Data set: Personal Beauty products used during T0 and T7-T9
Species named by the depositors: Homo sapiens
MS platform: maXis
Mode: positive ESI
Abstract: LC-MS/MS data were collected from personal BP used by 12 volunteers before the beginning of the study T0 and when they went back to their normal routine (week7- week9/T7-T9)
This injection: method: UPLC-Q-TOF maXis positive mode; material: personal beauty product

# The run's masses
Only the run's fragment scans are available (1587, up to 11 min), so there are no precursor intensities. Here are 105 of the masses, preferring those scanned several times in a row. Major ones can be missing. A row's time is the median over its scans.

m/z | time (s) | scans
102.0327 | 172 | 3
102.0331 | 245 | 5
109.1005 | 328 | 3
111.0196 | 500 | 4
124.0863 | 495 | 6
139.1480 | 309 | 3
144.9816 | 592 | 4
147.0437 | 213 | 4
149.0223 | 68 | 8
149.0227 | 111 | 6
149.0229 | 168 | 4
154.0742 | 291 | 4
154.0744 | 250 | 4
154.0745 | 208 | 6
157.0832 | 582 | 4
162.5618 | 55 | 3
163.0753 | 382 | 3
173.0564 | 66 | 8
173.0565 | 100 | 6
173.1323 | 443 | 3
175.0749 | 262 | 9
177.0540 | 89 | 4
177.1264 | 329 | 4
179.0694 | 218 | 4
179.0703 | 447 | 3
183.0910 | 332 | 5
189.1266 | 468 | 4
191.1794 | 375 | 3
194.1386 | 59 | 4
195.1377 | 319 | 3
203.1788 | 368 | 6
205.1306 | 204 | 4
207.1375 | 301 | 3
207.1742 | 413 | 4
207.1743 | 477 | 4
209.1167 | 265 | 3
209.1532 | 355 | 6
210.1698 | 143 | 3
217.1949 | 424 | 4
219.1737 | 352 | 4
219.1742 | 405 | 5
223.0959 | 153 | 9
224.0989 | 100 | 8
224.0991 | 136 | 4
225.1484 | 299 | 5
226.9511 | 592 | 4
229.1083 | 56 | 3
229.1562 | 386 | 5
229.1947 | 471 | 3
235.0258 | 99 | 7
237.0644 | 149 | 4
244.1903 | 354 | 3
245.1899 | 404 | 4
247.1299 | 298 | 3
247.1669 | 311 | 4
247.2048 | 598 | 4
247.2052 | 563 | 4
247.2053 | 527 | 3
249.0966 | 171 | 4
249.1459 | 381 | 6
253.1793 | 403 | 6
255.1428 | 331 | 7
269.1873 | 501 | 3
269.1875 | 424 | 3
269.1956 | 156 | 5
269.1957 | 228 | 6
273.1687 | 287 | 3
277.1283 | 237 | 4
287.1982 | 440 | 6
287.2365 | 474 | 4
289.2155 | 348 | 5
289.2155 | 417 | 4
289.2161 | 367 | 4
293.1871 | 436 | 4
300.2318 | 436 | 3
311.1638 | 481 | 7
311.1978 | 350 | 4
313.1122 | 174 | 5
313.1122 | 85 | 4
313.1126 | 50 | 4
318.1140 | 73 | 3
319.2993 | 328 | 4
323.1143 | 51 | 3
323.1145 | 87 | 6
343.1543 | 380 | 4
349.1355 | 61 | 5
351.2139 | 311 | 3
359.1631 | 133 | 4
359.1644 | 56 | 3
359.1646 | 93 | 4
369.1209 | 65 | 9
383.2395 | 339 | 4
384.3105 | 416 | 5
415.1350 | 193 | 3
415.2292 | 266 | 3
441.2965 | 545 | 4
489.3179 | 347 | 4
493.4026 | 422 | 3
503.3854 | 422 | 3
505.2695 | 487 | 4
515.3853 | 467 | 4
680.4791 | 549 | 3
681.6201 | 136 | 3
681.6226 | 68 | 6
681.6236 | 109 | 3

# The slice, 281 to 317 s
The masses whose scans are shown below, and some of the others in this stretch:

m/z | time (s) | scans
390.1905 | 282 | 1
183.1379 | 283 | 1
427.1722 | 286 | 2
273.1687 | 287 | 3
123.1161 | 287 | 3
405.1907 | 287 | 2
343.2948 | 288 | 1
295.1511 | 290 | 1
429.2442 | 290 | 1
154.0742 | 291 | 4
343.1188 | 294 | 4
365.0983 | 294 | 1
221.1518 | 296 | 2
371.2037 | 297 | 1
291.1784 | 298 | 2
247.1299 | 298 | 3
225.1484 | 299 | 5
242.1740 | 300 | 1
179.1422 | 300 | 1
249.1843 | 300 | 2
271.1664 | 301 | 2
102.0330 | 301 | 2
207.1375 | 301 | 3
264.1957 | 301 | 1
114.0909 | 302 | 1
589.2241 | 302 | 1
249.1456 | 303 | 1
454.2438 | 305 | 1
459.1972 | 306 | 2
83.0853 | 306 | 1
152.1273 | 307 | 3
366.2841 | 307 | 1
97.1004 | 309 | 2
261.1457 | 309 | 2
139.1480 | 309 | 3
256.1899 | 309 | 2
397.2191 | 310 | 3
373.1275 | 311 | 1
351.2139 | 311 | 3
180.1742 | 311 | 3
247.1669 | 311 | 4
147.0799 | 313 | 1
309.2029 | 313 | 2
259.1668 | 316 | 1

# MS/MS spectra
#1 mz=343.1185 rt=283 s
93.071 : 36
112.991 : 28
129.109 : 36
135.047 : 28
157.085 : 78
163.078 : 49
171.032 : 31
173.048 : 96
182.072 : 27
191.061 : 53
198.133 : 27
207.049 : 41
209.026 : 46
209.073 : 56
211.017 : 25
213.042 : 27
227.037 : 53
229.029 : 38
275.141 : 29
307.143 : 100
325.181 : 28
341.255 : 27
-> Precursor loses HCl to 307.143. Small ions: 93.071 C7H9+.

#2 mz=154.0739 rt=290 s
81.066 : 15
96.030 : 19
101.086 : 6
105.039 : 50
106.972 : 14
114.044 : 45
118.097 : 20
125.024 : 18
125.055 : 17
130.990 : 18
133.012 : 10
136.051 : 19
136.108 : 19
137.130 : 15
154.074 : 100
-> Precursor loses HCl to 118.097. Small ions: 118.097 C4H12N3O+.

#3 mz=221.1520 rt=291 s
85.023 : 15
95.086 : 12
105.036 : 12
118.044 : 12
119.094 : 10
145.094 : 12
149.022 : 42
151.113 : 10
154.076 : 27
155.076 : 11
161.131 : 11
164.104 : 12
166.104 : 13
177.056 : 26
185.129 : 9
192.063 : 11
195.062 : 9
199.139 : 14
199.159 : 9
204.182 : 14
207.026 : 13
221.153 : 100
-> Ion formula probably C12H22NaO2+. Another ion of the same compound would help confirm this. Some main peaks are unassigned, so the spectrum may be mixed.

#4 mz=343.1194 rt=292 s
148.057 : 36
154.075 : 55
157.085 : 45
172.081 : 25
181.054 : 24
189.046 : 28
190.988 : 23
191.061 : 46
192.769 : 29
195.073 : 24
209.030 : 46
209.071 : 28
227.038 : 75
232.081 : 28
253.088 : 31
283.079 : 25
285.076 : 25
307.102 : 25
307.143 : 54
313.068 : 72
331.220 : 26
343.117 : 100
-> Precursor loses HCl to 307.143.

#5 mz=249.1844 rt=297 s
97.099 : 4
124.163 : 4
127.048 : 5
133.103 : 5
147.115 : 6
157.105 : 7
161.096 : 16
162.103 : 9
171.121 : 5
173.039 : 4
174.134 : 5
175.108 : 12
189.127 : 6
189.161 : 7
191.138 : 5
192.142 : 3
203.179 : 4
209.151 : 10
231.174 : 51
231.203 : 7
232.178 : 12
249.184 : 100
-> Ion formula C16H25O2+; adduct and structure open. Estimated probability 0.94.
Peaks: 161.096 C11H13O+ (loss of C5H12O); 189.127 C13H17O+ (loss of C3H8O); 203.179 C15H23+ (loss of CH2O2); 231.174 C16H23O+ (loss of H2O); 249.184 C16H25O2+ (precursor)

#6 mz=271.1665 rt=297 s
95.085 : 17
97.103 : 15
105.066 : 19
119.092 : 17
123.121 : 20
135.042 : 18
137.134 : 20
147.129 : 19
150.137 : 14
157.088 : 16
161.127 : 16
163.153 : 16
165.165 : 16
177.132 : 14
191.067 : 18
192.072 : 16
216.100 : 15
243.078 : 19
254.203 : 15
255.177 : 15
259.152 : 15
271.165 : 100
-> Ion formula C16H24NaO2+; adduct and structure open. Another ion of the same compound would help confirm this. Some main peaks are unassigned, so the spectrum may be mixed.

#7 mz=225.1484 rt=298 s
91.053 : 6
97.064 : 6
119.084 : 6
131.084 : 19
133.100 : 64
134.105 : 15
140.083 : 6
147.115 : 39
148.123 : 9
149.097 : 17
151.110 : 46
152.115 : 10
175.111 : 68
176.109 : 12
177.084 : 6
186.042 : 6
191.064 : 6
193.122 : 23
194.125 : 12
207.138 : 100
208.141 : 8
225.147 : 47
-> Ion formula C13H21O3+; adduct and structure open. Estimated probability 1.00.
Peaks: 97.064 C6H9O+ (loss of C7H12O2); 119.084 C9H11+ (loss of C4H10O3); 131.084 C10H11+; 133.100 C10H13+ (loss of C3H8O3); 147.115 C11H15+ (loss of C2H6O3); 149.097 C10H13O+ (loss of C3H8O2); 151.110 C10H15O+ (loss of C3H6O2); 175.111 C12H15O+; 193.122 C12H17O2+ (loss of CH4O); 207.138 C13H19O2+ (loss of H2O); 225.147 C13H21O3+ (precursor)

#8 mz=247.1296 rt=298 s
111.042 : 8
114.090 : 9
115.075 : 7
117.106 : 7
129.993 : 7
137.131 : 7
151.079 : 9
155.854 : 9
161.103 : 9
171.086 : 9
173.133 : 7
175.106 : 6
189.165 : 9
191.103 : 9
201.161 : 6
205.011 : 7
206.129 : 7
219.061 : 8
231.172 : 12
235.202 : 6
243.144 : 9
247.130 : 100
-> Ion formula C13H20NaO3+; adduct and structure open. Another ion of the same compound would help confirm this.

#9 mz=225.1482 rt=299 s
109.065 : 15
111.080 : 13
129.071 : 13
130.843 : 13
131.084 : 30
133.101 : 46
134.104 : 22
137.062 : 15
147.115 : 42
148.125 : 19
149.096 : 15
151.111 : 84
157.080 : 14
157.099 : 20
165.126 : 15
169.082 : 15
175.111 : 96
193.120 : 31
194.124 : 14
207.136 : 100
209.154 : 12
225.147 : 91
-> Ion formula C13H21O3+; adduct and structure open. Estimated probability 1.00.
Peaks: 109.065 C7H9O+ (loss of C6H12O2); 111.080 C7H11O+ (loss of C6H10O2); 129.071 C10H9+; 131.084 C10H11+; 133.101 C10H13+ (loss of C3H8O3); 147.115 C11H15+ (loss of C2H6O3); 149.096 C10H13O+ (loss of C3H8O2); 151.111 C10H15O+ (loss of C3H6O2); 165.126 C11H17O+ (loss of C2H4O2); 175.111 C12H15O+; 207.136 C13H19O2+ (loss of H2O); 225.147 C13H21O3+ (precursor)

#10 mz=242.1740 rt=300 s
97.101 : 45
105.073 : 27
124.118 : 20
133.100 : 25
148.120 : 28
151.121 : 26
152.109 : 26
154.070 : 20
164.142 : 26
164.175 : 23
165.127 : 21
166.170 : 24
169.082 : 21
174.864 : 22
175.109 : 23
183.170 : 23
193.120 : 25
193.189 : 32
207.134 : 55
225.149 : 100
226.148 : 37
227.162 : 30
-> Ion formula probably C13H24NO3+. Some main peaks are unassigned, so the spectrum may be mixed.

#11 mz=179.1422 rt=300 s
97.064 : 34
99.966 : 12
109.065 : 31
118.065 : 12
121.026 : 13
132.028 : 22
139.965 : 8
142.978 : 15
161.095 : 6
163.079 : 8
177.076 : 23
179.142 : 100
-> Ion formula probably C12H19O+. Another ion of the same compound would help confirm this.

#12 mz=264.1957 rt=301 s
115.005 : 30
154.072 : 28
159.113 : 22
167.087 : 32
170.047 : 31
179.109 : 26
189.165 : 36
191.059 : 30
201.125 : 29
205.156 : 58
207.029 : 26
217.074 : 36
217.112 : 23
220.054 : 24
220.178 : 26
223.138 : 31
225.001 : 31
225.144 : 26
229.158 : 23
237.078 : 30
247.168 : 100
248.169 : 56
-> Ion formula probably C16H26NO2+. Some main peaks are unassigned, so the spectrum may be mixed.

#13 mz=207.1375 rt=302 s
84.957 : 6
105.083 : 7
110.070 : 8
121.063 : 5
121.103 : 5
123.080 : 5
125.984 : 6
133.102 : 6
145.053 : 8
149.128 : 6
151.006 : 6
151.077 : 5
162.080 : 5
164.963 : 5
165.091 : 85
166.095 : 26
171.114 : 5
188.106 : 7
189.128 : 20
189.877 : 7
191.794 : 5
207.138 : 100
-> Ion formula probably C13H19O2+. Estimated probability 0.70.
Possible structures for C13H18O2 [M+H]+ (probability): 2,2,4,6,7-pentamethyl-3H-1-benzofuran-5-ol, Cc1c(C)c2c(c(C)c1O)CC(C)(C)O2 0.19; 2,5,7,8-tetramethyl-3,4-dihydro-2H-chromen-6-ol, Cc1c(C)c2c(c(C)c1O)CCC(C)O2 0.05; not listed 0.76
Peaks: 123.080 C8H11O+ (loss of C5H8O); 133.102 C10H13+ (loss of C3H6O2); 151.077 C9H11O2+ (loss of C4H8); 165.091 C10H13O2+ (loss of C3H6); 189.128 C13H17O+ (loss of H2O); 207.138 C13H19O2+ (precursor)

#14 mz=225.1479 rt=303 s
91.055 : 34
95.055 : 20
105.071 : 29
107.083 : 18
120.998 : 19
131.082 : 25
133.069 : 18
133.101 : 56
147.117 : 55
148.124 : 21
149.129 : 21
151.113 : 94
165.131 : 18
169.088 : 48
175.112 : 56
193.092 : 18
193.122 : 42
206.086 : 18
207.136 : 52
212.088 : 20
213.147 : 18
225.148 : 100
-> Ion formula C13H21O3+; adduct and structure open.

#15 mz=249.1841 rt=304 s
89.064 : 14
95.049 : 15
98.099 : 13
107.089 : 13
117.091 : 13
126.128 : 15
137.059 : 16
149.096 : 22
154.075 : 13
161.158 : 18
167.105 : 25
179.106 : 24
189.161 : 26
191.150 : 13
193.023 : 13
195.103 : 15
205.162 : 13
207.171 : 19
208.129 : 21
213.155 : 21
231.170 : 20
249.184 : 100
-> Ion formula probably C16H25O2+. A better scan would help confirm this. Some main peaks are unassigned, so the spectrum may be mixed.

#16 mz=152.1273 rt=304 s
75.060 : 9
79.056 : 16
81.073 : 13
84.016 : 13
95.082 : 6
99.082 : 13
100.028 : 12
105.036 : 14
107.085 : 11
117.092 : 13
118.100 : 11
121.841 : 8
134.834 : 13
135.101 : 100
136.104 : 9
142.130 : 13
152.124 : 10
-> Precursor loses NH3 to 135.101. Small ions: 135.101 C6H15O3+.

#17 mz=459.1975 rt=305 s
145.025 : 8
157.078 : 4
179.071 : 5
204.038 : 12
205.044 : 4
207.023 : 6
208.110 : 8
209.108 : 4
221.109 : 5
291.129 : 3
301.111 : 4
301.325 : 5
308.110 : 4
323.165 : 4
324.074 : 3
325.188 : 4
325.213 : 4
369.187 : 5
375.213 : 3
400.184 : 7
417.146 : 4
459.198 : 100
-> Ranked ion formulas (unconfirmed): C20H31N2O10+ 0.12.

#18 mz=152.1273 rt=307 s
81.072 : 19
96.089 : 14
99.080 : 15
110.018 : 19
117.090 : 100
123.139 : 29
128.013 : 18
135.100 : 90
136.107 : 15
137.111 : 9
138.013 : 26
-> Precursor loses NH3 to 135.100, H2O + NH3 to 117.090.

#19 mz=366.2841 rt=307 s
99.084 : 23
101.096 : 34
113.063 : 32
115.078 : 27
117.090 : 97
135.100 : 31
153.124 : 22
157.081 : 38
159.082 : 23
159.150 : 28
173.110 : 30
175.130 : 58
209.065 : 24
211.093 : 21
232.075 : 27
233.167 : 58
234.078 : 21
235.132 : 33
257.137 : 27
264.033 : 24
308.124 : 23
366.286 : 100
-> Small ions: 159.150 C8H19N2O+.

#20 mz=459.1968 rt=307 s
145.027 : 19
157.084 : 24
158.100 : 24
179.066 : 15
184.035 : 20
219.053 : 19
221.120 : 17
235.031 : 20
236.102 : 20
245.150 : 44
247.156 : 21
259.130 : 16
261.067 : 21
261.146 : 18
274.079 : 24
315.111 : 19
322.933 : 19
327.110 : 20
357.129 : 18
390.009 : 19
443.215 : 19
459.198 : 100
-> No confident match or formula.

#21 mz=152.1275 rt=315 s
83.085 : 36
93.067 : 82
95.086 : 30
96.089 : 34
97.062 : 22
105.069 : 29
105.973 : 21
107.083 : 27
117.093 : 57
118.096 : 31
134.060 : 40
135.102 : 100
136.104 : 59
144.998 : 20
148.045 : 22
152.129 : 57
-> Ion formula probably C6H18NO3+. This spectrum alone may not be enough to confirm it. Some main peaks are unassigned, so the spectrum may be mixed.

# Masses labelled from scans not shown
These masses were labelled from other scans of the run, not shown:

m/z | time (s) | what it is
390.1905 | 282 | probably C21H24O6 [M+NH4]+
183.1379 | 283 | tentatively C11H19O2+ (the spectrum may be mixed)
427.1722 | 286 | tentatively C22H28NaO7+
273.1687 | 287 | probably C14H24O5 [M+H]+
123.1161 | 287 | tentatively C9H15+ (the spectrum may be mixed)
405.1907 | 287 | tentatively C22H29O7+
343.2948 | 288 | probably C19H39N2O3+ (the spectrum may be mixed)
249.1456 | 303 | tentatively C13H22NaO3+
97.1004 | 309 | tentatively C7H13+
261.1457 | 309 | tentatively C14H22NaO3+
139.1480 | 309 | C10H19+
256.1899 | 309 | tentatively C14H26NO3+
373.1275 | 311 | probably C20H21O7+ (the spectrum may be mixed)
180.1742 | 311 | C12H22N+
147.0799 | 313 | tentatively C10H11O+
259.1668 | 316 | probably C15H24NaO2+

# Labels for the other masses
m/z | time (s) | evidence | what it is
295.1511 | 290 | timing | probably [M+Na]+ of the molecule that gives 273.1687 (C14H24O5)
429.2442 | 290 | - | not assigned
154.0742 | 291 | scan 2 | not assigned
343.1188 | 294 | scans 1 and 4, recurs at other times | not assigned (perhaps background, or a peak's tail)
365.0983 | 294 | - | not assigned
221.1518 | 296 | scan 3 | tentatively C12H22NaO2+ (the spectrum may be mixed)
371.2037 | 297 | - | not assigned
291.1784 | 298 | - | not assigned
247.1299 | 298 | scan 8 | probably C13H20NaO3+
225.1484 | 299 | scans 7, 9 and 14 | C13H21O3+
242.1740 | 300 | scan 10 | tentatively C13H24NO3+ (the spectrum may be mixed)
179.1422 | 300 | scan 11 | tentatively C12H19O+
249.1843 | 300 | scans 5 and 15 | C16H25O2+
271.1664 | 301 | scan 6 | probably C16H24NaO2+ (the spectrum may be mixed)
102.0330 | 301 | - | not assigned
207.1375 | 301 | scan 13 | tentatively C13H19O2+
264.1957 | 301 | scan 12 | tentatively C16H26NO2+ (the spectrum may be mixed)
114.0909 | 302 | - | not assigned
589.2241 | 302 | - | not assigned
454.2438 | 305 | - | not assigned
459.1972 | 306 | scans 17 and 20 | not assigned
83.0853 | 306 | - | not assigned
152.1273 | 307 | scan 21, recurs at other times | tentatively C6H18NO3+ (the spectrum may be mixed) (perhaps background, or a peak's tail)
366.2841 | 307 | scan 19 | not assigned
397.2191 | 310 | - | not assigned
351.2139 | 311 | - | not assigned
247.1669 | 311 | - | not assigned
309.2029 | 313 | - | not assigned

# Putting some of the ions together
- At 287 s, 2 masses probably come from one molecule, C14H24O5: 273.1687 [M+H]+ and 295.1511 [M+Na]+.